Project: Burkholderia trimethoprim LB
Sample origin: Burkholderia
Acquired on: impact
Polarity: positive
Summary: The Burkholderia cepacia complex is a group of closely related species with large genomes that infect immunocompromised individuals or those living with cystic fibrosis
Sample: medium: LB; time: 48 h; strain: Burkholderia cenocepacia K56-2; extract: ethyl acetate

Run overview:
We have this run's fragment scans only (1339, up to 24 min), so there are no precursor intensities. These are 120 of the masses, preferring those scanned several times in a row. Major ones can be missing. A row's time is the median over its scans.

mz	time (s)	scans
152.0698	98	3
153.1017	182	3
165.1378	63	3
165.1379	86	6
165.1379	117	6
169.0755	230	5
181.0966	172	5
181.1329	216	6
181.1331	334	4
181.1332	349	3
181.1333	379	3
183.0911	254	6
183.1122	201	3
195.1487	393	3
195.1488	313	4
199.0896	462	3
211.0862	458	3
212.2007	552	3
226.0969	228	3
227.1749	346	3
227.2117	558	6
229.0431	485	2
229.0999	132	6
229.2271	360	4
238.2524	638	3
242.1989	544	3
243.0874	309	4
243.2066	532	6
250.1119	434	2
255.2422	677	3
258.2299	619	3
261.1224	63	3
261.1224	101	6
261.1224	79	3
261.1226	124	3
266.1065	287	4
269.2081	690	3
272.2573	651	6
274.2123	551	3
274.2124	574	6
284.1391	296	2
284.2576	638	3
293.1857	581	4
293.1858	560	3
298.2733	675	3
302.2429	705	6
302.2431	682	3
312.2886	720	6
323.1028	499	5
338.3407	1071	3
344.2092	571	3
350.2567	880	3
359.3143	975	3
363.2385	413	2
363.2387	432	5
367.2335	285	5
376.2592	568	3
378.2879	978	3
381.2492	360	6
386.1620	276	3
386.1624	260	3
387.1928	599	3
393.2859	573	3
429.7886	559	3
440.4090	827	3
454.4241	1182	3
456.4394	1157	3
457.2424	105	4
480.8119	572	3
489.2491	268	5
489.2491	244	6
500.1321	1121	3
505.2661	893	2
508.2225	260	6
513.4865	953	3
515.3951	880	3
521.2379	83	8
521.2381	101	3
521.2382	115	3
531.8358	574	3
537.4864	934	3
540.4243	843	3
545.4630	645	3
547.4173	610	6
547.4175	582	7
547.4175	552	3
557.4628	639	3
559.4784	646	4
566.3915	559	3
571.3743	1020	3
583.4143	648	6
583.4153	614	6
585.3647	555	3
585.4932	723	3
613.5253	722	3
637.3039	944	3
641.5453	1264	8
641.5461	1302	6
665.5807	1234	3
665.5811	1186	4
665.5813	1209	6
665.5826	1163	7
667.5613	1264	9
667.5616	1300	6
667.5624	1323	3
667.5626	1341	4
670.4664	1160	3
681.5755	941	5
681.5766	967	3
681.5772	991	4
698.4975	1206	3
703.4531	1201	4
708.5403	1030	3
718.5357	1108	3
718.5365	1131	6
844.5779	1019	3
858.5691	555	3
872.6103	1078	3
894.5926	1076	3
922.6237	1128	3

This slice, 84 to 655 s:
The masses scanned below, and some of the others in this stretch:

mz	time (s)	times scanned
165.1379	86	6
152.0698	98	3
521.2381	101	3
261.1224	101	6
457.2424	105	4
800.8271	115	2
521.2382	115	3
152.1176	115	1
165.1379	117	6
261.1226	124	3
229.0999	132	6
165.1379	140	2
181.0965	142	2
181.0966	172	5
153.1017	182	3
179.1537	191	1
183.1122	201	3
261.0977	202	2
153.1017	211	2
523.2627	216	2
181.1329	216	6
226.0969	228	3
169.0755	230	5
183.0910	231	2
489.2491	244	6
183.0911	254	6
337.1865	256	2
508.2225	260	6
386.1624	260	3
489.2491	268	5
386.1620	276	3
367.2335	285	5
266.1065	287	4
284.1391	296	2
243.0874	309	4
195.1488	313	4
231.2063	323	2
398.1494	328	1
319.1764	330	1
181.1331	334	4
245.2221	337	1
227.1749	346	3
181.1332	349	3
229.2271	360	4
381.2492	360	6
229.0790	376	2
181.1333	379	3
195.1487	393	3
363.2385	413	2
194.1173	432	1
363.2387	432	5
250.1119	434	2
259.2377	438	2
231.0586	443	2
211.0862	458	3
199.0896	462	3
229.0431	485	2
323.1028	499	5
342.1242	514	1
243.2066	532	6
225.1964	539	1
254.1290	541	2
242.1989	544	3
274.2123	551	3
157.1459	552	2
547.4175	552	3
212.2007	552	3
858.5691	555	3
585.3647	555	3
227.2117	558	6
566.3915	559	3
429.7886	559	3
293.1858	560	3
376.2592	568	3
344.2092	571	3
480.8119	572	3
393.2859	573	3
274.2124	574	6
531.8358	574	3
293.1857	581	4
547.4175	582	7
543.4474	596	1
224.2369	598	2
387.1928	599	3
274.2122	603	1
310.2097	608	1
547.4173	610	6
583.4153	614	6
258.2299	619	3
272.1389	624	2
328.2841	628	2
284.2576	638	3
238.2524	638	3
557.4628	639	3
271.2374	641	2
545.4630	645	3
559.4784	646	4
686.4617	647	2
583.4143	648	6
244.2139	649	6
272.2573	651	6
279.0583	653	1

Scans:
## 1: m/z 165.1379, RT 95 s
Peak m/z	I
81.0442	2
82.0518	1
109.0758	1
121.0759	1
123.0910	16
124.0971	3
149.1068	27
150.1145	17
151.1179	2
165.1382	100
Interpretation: Likely formula C10H16N2 ([M+H]+, ion C10H17N2+). Estimated probability 0.93.
Candidates for C10H16N2 [M+H]+, with the chance of each: CC(C)c1cnc2n1CCCC2: 0.07; 2,5-Diisopropyl-pyrazine, CC(C)c1cnc(C(C)C)cn1: 0.04; not listed: 0.89
Annotated peaks: 81.0442 C4H5N2+ loss of C6H12; 109.0758 C6H9N2+ loss of C4H8; 123.0910 C7H11N2+ loss of C3H6; 149.1068 C9H13N2+ loss of CH4; 150.1145 C9H14N2+•; 165.1382 C10H17N2+ (precursor)

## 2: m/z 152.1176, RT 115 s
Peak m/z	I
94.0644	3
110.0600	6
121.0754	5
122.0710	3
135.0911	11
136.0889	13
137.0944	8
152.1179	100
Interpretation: Likely formula C8H13N3 ([M+H]+, ion C8H14N3+). Estimated probability 0.83.
Annotated peaks: 94.0644 C6H8N+ loss of C2H6N2; 121.0754 C7H9N2+ loss of CH5N; 122.0710 C6H8N3+ loss of C2H6; 135.0911 C8H11N2+ loss of NH3; 137.0944 C7H11N3+•; 152.1179 C8H14N3+ (precursor)

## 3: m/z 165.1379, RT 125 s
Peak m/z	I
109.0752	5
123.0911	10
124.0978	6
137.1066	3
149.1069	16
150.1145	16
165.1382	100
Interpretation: Likely formula C10H16N2 ([M+H]+, ion C10H17N2+). Estimated probability 0.92.
Candidates for C10H16N2 [M+H]+, with the chance of each: CC(C)c1cnc2n1CCCC2: 0.07; 2,5-Diisopropyl-pyrazine, CC(C)c1cnc(C(C)C)cn1: 0.04; not listed: 0.89
Annotated peaks: 109.0752 C6H9N2+ loss of C4H8; 123.0911 C7H11N2+ loss of C3H6; 137.1066 C8H13N2+ loss of C2H4; 149.1069 C9H13N2+ loss of CH4; 150.1145 C9H14N2+•; 165.1382 C10H17N2+ (precursor)

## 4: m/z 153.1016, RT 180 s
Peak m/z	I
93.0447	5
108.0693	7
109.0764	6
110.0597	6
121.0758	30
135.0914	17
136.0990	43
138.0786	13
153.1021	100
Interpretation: Likely formula C8H12N2O ([M+H]+, ion C8H13N2O+). Estimated probability 0.98. Likely class: Diazines.
Candidates for C8H12N2O [M+H]+, with the chance of each: 5-methyl-1-oxido-2-propan-2-ylpyrazin-1-ium, Cc1c[n+]([O-])c(C(C)C)cn1: 0.07; 2-methyl-1-oxido-5-propan-2-ylpyrazin-1-ium, Cc1cnc(C(C)C)c[n+]1[O-]: 0.04; not listed: 0.89
Annotated peaks: 93.0447 C5H5N2+ loss of C3H8O; 109.0764 C6H9N2+ loss of C2H4O; 110.0597 C6H8NO+ loss of C2H5N; 121.0758 C7H9N2+ loss of CH4O; 135.0914 C8H11N2+ loss of H2O; 136.0990 C8H12N2+•; 138.0786 C7H10N2O+•; 153.1021 C8H13N2O+ (precursor)

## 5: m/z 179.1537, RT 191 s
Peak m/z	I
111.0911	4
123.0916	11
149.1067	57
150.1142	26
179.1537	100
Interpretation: Likely formula C11H18N2 ([M+H]+, ion C11H19N2+). Estimated probability 0.87.
Candidates for C11H18N2 [M+H]+, with the chance of each: 2-butan-2-yl-3,5,6-trimethylpyrazine, CCC(C)c1nc(C)c(C)nc1C: 0.37; CCC(C)c1cnc(C(C)C)cn1: 0.10; CCCc1nc(C)c(CC)nc1C (in silico): 0.04; not listed: 0.49
Annotated peaks: 111.0911 C6H11N2+ loss of C5H8; 123.0916 C7H11N2+ loss of C4H8; 149.1067 C9H13N2+ loss of C2H6; 150.1142 C9H14N2+•; 179.1537 C11H19N2+ (precursor)

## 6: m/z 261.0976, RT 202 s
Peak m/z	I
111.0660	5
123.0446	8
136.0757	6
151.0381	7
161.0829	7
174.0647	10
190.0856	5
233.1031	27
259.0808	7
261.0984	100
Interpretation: Likely formula C12H12N4O3 ([M+H]+, ion C12H13N4O3+). Estimated probability 0.92.
Candidates for C12H12N4O3 [M+H]+, with the chance of each: Nc1ncc(Cc2cc(O)c(C=O)c(O)c2)c(N)n1 (in silico): 0.16; not listed: 0.84
Annotated peaks: 111.0660 C4H7N4+; 123.0446 C7H7O2+; 136.0757 C8H10NO+; 151.0381 C8H7O3+; 161.0829 C10H11NO+•; 174.0647 C9H8N3O+ loss of C3H5NO2; 190.0856 C11H12NO2+ loss of CHN3O; 233.1031 C11H13N4O2+ loss of CO; 261.0984 C12H13N4O3+ (precursor)

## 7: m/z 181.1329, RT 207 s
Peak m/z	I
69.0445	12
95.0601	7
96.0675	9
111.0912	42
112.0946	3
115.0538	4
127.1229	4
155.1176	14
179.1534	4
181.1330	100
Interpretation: Likely formula C10H16N2O ([M+H]+, ion C10H17N2O+). Estimated probability 0.92.
Candidates for C10H16N2O [M+H]+, with the chance of each: 2-(2-propan-2-ylimidazol-1-yl)cyclobutan-1-ol, CC(C)c1nccn1C1CCC1O: 0.12; not listed: 0.88
Annotated peaks: 69.0445 C3H5N2+; 95.0601 C5H7N2+ loss of C5H10O; 111.0912 C6H11N2+ loss of C4H6O; 127.1229 C7H15N2+ loss of C3H2O; 155.1176 C8H15N2O+ loss of C2H2; 181.1330 C10H17N2O+ (precursor)

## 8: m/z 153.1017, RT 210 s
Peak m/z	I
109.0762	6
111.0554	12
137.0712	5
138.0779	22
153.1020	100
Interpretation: Likely formula C8H12N2O ([M+H]+, ion C8H13N2O+). Estimated probability 0.97.
Candidates for C8H12N2O [M+H]+, with the chance of each: 2-isopropyl-3-methoxypyrazine, COc1nccnc1C(C)C: 0.27; 2-Isopropyl-5-methoxypyrazine, COc1cnc(C(C)C)cn1: 0.16; 2-isopropyl-6-methoxypyrazine, COc1cncc(C(C)C)n1: 0.15; Cc1nc(C(C)C)ncc1O (in silico): 0.06; not listed: 0.36
Annotated peaks: 109.0762 C6H9N2+ loss of C2H4O; 111.0554 C5H7N2O+ loss of C3H6; 137.0712 C7H9N2O+ loss of CH4; 138.0779 C7H10N2O+•; 153.1020 C8H13N2O+ (precursor)

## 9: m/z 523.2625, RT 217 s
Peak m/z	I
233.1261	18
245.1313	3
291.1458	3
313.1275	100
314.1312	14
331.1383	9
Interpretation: Formula candidates: C26H39N2O9+, score 0.14. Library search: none.

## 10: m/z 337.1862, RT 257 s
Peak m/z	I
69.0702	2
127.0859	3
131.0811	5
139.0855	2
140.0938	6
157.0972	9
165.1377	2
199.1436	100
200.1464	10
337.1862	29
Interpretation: Formula candidates: C16H25N4O4+, score 0.48. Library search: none.

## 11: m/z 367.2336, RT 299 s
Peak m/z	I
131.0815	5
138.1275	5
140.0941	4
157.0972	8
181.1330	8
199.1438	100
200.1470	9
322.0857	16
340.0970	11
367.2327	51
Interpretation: Formula candidates: C18H31N4O4+, score 0.13. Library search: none.

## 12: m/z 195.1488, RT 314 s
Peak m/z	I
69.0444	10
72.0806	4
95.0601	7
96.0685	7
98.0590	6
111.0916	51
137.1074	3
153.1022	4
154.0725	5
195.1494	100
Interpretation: Composition C11H19N2O+; not identified further. Estimated probability 1.00.
Annotated peaks: 69.0444 C3H5N2+; 72.0806 C4H10N+; 95.0601 C5H7N2+; 98.0590 C5H8NO+ loss of C6H11N; 111.0916 C6H11N2+ loss of C5H8O; 137.1074 C8H13N2+ loss of C3H6O; 153.1022 C8H13N2O+ loss of C3H6; 195.1494 C11H19N2O+ (precursor)

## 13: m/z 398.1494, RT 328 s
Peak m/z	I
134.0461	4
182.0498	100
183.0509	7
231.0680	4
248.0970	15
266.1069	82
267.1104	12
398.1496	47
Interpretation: [M+H]+ of C16H23N5O5S; best candidate, uncertain: 2-Methylthioribosyl-trans-zeatin, CSc1nc(NCC=C(C)CO)c2ncn(C3OC(CO)C(O)C3O)c2n1. Estimated probability 0.70.
Candidates for C16H23N5O5S [M+H]+, with the chance of each: 2-Methylthioribosyl-trans-zeatin, CSc1nc(NCC=C(C)CO)c2ncn(C3OC(CO)C(O)C3O)c2n1: 0.70; not listed: 0.30
Annotated peaks: 182.0498 C6H8N5S+; 266.1069 C11H16N5OS+; 398.1496 C16H24N5O5S+ (precursor)

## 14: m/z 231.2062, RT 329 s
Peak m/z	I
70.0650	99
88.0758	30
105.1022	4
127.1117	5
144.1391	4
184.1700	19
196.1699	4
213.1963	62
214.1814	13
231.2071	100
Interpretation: Likely formula C12H26N2O2 ([M+H]+, ion C12H27N2O2+). Estimated probability 0.89.
Annotated peaks: 70.0650 C4H8N+; 88.0758 C4H10NO+; 105.1022 C4H13N2O+; 127.1117 C8H15O+; 184.1700 C11H22NO+ loss of CH5NO; 213.1963 C12H25N2O+ loss of H2O; 231.2071 C12H27N2O2+ (precursor)

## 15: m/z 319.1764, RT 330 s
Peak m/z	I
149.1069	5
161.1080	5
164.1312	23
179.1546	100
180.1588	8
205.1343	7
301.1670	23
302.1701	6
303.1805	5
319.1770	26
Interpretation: Likely formula C16H22N4O3 ([M+H]+, ion C16H23N4O3+). Estimated probability 0.72.
Annotated peaks: 149.1069 C9H13N2+; 164.1312 C10H16N2+•; 179.1546 C11H19N2+; 319.1770 C16H23N4O3+ (precursor)

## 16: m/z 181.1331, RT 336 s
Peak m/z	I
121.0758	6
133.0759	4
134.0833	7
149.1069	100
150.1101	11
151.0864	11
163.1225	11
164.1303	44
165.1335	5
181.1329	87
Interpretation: Likely formula C10H16N2O ([M+H]+, ion C10H17N2O+). Estimated probability 0.91.
Candidates for C10H16N2O [M+H]+, with the chance of each: 1-oxido-2,5-di(propan-2-yl)pyrazin-1-ium, CC(C)c1c[n+]([O-])c(C(C)C)cn1: 0.36; not listed: 0.64
Annotated peaks: 121.0758 C7H9N2+ loss of C3H8O; 133.0759 C8H9N2+; 149.1069 C9H13N2+ loss of CH4O; 151.0864 C8H11N2O+ loss of C2H6; 163.1225 C10H15N2+ loss of H2O; 164.1303 C10H16N2+•; 181.1329 C10H17N2O+ (precursor)

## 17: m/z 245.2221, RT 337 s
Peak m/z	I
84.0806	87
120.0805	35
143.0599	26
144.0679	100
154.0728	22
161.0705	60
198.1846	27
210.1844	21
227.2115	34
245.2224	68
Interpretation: Best ion formula, uncertain: C13H29N2O2+. Estimated probability 0.76.
Annotated peaks: 84.0806 C5H10N+; 120.0805 C8H10N+; 198.1846 C12H24NO+ loss of CH5NO; 210.1844 C13H24NO+ loss of H2O + NH3; 227.2115 C13H27N2O+ loss of H2O; 245.2224 C13H29N2O2+ (precursor)

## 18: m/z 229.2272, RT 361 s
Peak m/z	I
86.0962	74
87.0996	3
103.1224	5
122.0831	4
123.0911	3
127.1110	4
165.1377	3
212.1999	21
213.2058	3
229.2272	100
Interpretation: C13H28N2O, [M+H]+, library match (level 2). SMILES NCCCCCNC(=O)CCCCCCC.
Annotated peaks: 86.0962 C5H12N+ (*CCCCCN); 103.1224 C5H15N2+ (*NCCCCCN); 127.1110 C8H15O+ (*C(=O)CCCCCCC); 212.1999 C13H26NO+ loss of NH3; 229.2272 C13H29N2O+ (precursor)

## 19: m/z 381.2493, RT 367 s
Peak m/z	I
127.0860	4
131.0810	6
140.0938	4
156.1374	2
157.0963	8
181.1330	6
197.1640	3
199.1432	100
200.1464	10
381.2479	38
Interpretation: Best ion formula, uncertain: C19H33N4O4+. Estimated probability 0.66.
Annotated peaks: 131.0810 C5H11N2O2+; 157.0963 C7H13N2O2+; 181.1330 C10H17N2O+; 199.1432 C10H19N2O2+; 381.2479 C19H33N4O4+ (precursor)

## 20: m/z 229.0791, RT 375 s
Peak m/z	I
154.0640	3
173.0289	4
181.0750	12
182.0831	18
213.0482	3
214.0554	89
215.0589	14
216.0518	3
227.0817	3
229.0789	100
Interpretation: Likely formula C13H12N2S ([M+H]+, ion C13H13N2S+). Estimated probability 0.99.
Candidates for C13H12N2S [M+H]+, with the chance of each: 1-methyl-4-methylthio-beta-carboline, CSc1cnc(C)c2[nH]c3ccccc3c12: 0.38; CSc1ccc2c(c1)[nH]c1c(C)nccc12 (in silico): 0.03; CSc1cc2c([nH]c3ccccc32)c(C)n1 (in silico): 0.03; not listed: 0.56
Annotated peaks: 181.0750 C12H9N2+ loss of CH4S; 182.0831 C12H10N2+•; 214.0554 C12H10N2S+•; 229.0789 C13H13N2S+ (precursor)

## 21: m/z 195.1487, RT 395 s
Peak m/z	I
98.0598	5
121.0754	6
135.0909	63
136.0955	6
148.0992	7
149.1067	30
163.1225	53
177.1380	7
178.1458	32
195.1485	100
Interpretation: Composition C11H19N2O+; not identified further. Estimated probability 1.00. Likely class: Diazines.
Annotated peaks: 98.0598 C5H8NO+ loss of C6H11N; 121.0754 C7H9N2+ loss of C4H10O; 135.0909 C8H11N2+ loss of C3H8O; 148.0992 C9H12N2+•; 149.1067 C9H13N2+ loss of C2H6O; 163.1225 C10H15N2+ loss of CH4O; 177.1380 C11H17N2+ loss of H2O; 178.1458 C11H18N2+•; 195.1485 C11H19N2O+ (precursor)

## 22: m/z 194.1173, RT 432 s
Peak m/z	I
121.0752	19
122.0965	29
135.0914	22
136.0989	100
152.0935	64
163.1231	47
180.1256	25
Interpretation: Best ion formula, uncertain: C11H16NO2+. Much of the strong signal is not assigned to this ion.

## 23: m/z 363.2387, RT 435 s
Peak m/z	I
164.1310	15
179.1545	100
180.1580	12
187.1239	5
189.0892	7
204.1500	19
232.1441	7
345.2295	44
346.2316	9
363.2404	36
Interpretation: Best ion formula, uncertain: C19H31N4O3+. Estimated probability 0.66.
Annotated peaks: 164.1310 C10H16N2+•; 179.1545 C11H19N2+; 232.1441 C13H18N3O+; 363.2404 C19H31N4O3+ (precursor)

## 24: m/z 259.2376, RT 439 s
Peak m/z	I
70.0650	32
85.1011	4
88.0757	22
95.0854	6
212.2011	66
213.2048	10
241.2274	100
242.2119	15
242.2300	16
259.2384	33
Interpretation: Likely formula C14H30N2O2 ([M+H]+, ion C14H31N2O2+). Estimated probability 0.89.
Annotated peaks: 70.0650 C4H8N+; 88.0757 C4H10NO+; 95.0854 C7H11+; 212.2011 C13H26NO+ loss of CH5NO; 241.2274 C14H29N2O+ loss of H2O; 242.2119 C14H28NO2+ loss of NH3; 259.2384 C14H31N2O2+ (precursor)

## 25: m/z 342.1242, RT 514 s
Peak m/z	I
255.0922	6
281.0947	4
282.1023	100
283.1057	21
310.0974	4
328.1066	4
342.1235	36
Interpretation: Likely formula C21H15N3O2 ([M+H]+, ion C21H16N3O2+). Estimated probability 0.96.
Candidates for C21H15N3O2 [M+H]+, with the chance of each: COC(=O)c1cc2c([nH]c3ccccc32)c(-c2c[nH]c3ccccc23)n1: 0.45; COC(=O)c1cc2c([nH]c3ccccc32)c(-c2cc3ccccc3[nH]2)n1: 0.17; not listed: 0.38
Annotated peaks: 255.0922 C18H11N2+ loss of C3H5NO2; 282.1023 C19H12N3+ loss of C2H4O2; 310.0974 C20H12N3O+ loss of CH4O; 342.1235 C21H16N3O2+ (precursor)

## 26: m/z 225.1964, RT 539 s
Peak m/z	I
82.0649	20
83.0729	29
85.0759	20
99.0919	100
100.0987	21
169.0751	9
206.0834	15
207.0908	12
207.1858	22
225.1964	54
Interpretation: Composition C13H25N2O+; not identified further. Estimated probability 0.98.
Annotated peaks: 82.0649 C5H8N+; 85.0759 C4H9N2+; 99.0919 C5H11N2+; 207.1858 C13H23N2+ loss of H2O; 225.1964 C13H25N2O+ (precursor)

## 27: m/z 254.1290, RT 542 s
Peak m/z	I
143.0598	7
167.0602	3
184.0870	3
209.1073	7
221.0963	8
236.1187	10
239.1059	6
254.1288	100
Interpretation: Likely formula C15H15N3O ([M+H]+, ion C15H16N3O+). Estimated probability 0.93.
Annotated peaks: 143.0598 C9H7N2+; 167.0602 C11H7N2+ loss of C4H9NO; 184.0870 C11H10N3+ loss of C4H6O; 209.1073 C14H13N2+ loss of CH3NO; 236.1187 C15H14N3+ loss of H2O; 254.1288 C15H16N3O+ (precursor)

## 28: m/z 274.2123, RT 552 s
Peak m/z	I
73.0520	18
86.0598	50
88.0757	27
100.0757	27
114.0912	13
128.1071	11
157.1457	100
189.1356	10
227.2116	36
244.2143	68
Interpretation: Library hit: Fragin; C13H27N3O3; [M+H]+; CCCCCCCC(=O)NCC(C(C)C)[N+]([O-])=NO. (Organonitrogen compounds).
Annotated peaks: 86.0598 C4H8NO+; 88.0757 C4H10NO+; 100.0757 C5H10NO+; 114.0912 C6H12NO+; 128.1071 C7H14NO+

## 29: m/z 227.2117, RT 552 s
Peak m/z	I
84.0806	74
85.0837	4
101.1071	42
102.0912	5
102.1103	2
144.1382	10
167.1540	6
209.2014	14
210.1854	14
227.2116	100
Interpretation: Level 3: related to the [M+H]+ ion of a known compound, CCCCCCCC(=O)NCCCCCN, with -H2 (-2.0157 Da). 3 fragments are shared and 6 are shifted. Ion C13H27N2O+, neutral C13H26N2O. Suggests two fewer hydrogens (one more ring or double bond). Treat the relationship as a lead only.
Annotated peaks: 84.0806 C5H10N+; 101.1071 C5H13N2+; 144.1382 C8H18NO+ loss of C5H9N; 210.1854 C13H24NO+ loss of NH3; 227.2116 C13H27N2O+ (precursor)

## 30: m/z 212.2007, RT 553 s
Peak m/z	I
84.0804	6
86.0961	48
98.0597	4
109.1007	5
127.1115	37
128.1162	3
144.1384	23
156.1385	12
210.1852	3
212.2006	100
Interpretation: Likely formula C13H25NO ([M+H]+, ion C13H26NO+). Estimated probability 0.94.
Candidates for C13H25NO [M+H]+, with the chance of each: C=CCCCNC(=O)CCCCCCC (in silico): 0.12; 1-(2-methylpyrrolidin-1-yl)octan-1-one, CCCCCCCC(=O)N1CCCC1C: 0.04; not listed: 0.84
Annotated peaks: 84.0804 C5H10N+; 86.0961 C5H12N+; 98.0597 C5H8NO+; 109.1007 C8H13+; 127.1115 C8H15O+ loss of C5H11N; 144.1384 C8H18NO+ loss of C5H8; 156.1385 C9H18NO+ loss of C4H8; 212.2006 C13H26NO+ (precursor)

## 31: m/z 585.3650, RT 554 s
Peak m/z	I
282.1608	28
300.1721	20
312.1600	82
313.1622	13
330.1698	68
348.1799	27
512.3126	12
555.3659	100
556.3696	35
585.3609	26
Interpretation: Formula candidates: C30H54N2O7P+, score 0.15. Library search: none.

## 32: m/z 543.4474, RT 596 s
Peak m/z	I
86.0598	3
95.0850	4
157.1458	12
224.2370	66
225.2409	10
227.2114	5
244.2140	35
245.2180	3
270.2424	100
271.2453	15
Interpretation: Formula candidates: C34H59N2O3+, score 0.19. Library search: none.

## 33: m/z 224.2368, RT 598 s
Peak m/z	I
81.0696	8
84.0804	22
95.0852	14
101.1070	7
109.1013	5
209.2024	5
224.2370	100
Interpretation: Likely formula C15H29N ([M+H]+, ion C15H30N+). Estimated probability 0.78.
Annotated peaks: 81.0696 C6H9+; 84.0804 C5H10N+; 95.0852 C7H11+; 109.1013 C8H13+; 224.2370 C15H30N+ (precursor)

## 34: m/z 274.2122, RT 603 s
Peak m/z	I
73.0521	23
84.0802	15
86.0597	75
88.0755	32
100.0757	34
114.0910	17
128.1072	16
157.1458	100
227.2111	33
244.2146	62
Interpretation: [M+H]+, C13H27N3O3, CCCCCCCC(=O)NCC(C(C)C)[N+]([O-])=NO, Fragin [level 2]. Compound class: Organonitrogen compounds.
Annotated peaks: 84.0802 C5H10N+; 86.0597 C4H8NO+; 88.0755 C4H10NO+; 100.0757 C5H10NO+; 114.0910 C6H12NO+; 128.1072 C7H14NO+

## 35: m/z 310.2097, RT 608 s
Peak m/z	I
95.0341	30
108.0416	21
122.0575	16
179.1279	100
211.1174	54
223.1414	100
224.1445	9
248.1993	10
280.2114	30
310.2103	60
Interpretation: Best ion formula, uncertain: C14H29N3NaO3+. Another ion of the same compound would help confirm this. Estimated probability 0.51.
Annotated peaks: 108.0416 C4H7NNaO+; 122.0575 C5H9NNaO+; 223.1414 C10H20N2NaO2+ loss of C4H9NO; 310.2103 C14H29N3NaO3+ (precursor)

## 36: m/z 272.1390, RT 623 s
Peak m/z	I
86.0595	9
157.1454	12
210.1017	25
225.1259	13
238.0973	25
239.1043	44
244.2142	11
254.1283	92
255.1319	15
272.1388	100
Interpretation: Likely formula C15H17N3O2 ([M+H]+, ion C15H18N3O2+). Estimated probability 0.98.
Annotated peaks: 86.0595 C4H8NO+; 210.1017 C13H12N3+ loss of C2H6O2; 225.1259 C14H15N3+•; 238.0973 C14H12N3O+; 239.1043 C14H13N3O+•; 254.1283 C15H16N3O+ loss of H2O; 272.1388 C15H18N3O2+ (precursor)

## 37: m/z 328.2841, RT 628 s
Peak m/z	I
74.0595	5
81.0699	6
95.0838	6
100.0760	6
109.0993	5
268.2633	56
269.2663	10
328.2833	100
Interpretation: Composition C19H38NO3+; not identified further. Estimated probability 1.00.
Annotated peaks: 74.0595 C3H8NO+; 81.0699 C6H9+; 100.0760 C5H10NO+; 268.2633 C17H34NO+ loss of C2H4O2; 328.2833 C19H38NO3+ (precursor)

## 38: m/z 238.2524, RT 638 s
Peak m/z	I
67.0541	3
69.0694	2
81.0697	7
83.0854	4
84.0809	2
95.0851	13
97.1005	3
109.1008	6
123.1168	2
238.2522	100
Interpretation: Composition C16H32N+; not identified further. Estimated probability 1.00.
Annotated peaks: 67.0541 C5H7+; 69.0694 C5H9+; 81.0697 C6H9+; 83.0854 C6H11+; 84.0809 C5H10N+; 95.0851 C7H11+; 97.1005 C7H13+; 109.1008 C8H13+; 123.1168 C9H15+; 238.2522 C16H32N+ (precursor)

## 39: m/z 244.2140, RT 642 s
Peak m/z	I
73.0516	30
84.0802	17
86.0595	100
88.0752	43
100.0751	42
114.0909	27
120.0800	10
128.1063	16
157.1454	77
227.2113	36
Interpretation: Formula: undetermined. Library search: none.

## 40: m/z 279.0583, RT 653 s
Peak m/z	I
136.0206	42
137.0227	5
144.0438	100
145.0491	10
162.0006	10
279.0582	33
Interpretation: Likely formula C16H10N2OS ([M+H]+, ion C16H11N2OS+). Estimated probability 0.99.
Candidates for C16H10N2OS [M+H]+, with the chance of each: O=C(c1nc2ccccc2s1)c1c[nH]c2ccccc12 (in silico): 0.21; not listed: 0.79
Annotated peaks: 136.0206 C7H6NS+; 144.0438 C9H6NO+; 279.0582 C16H11N2OS+ (precursor)

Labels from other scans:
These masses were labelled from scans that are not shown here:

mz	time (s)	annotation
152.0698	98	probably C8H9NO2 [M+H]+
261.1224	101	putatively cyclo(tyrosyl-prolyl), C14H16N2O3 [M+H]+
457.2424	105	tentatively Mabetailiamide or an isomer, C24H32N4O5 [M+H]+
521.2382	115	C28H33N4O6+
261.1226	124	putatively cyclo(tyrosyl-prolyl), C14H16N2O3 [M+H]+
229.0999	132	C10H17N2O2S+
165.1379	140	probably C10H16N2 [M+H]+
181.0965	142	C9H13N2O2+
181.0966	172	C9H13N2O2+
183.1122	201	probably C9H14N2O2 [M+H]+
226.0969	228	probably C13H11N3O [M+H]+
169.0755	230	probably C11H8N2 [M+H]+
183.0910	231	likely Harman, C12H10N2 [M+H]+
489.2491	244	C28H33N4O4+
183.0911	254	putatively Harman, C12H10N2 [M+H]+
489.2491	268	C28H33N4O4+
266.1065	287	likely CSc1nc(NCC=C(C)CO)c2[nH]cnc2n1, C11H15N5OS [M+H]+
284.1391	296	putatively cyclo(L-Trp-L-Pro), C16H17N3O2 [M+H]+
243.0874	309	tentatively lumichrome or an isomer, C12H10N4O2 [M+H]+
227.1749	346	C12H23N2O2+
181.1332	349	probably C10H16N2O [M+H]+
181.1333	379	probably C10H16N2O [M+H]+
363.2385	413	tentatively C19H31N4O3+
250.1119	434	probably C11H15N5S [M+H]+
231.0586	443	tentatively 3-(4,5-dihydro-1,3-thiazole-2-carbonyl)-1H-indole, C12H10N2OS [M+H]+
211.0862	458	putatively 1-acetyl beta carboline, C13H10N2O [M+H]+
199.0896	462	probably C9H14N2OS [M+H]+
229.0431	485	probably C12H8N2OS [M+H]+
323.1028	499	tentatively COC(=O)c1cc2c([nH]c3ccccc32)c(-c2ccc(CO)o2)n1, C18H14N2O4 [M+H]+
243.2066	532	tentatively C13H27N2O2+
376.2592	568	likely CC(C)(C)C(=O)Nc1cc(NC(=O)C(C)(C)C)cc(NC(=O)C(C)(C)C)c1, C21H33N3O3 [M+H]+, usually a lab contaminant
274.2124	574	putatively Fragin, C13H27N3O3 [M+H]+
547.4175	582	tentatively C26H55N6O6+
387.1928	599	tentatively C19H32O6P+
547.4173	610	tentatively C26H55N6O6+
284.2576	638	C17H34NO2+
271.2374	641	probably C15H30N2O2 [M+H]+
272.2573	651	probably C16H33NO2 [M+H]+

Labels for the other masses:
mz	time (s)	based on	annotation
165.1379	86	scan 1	probably C10H16N2 [M+H]+
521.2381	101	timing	probably [2M+H]+ of the molecule that gives 261.1224 (putatively cyclo(tyrosyl-prolyl))
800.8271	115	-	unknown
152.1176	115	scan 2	probably C8H13N3 [M+H]+
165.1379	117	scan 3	probably C10H16N2 [M+H]+
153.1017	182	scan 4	probably C8H12N2O [M+H]+
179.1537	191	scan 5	probably C11H18N2 [M+H]+
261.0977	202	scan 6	probably C12H12N4O3 [M+H]+
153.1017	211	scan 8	probably C8H12N2O [M+H]+
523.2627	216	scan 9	unknown
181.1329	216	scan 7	probably C10H16N2O [M+H]+
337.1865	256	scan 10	unknown
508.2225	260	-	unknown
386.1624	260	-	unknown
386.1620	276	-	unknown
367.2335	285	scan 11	unknown
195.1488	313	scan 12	C11H19N2O+
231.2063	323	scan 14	probably C12H26N2O2 [M+H]+
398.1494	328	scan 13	tentatively 2-Methylthioribosyl-trans-zeatin, C16H23N5O5S [M+H]+
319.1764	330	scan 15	probably C16H22N4O3 [M+H]+
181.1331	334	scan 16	probably C10H16N2O [M+H]+
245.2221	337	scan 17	tentatively C13H29N2O2+
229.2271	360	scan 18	putatively CCCCCCCC(=O)NCCCCCN, C13H28N2O [M+H]+
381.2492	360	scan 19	tentatively C19H33N4O4+
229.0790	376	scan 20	probably C13H12N2S [M+H]+
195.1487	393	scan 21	C11H19N2O+
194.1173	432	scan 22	tentatively C11H16NO2+ (the spectrum may be mixed)
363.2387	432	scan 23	tentatively C19H31N4O3+
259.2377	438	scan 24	probably C14H30N2O2 [M+H]+
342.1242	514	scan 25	probably C21H15N3O2 [M+H]+
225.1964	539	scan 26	C13H25N2O+
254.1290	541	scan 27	probably C15H15N3O [M+H]+
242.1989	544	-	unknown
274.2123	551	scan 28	putatively Fragin, C13H27N3O3 [M+H]+
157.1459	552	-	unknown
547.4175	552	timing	probably [2M+H]+ of the molecule that gives 274.2123 (putatively Fragin)
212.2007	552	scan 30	probably C13H25NO [M+H]+
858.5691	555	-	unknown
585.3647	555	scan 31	unknown
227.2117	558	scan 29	probably C13H26N2O [M+H]+
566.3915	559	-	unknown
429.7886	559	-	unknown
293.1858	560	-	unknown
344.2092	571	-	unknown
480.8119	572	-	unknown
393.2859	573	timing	probably [M+NH4]+ of the molecule that gives 376.2592 (C21H33N3O3), usually a lab contaminant
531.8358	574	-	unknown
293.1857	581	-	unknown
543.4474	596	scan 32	unknown
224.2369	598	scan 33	probably C15H29N [M+H]+
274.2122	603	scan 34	putatively Fragin, C13H27N3O3 [M+H]+
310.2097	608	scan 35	tentatively C14H29N3NaO3+
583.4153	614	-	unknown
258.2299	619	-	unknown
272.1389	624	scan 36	probably C15H17N3O2 [M+H]+
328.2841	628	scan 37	C19H38NO3+
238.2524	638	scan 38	C16H32N+
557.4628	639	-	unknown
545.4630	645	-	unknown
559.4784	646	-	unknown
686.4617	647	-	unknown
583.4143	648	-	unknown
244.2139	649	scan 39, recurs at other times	unknown (perhaps background, or a peak's tail)
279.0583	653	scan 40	probably C16H10N2OS [M+H]+

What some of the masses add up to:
- At 101 s, 2 masses probably come from one molecule, putatively cyclo(tyrosyl-prolyl) (C14H16N2O3): 261.1224 [M+H]+ and 521.2381 [2M+H]+.
- At 551 s, 2 masses probably come from one molecule, putatively Fragin (C13H27N3O3): 274.2123 [M+H]+ and 547.4175 [2M+H]+.
- At 568 s, 2 masses probably come from one molecule, likely CC(C)(C)C(=O)Nc1cc(NC(=O)C(C)(C)C)cc(NC(=O)C(C)(C)C)c1 (C21H33N3O3), usually a lab contaminant: 376.2592 [M+H]+ and 393.2859 [M+NH4]+.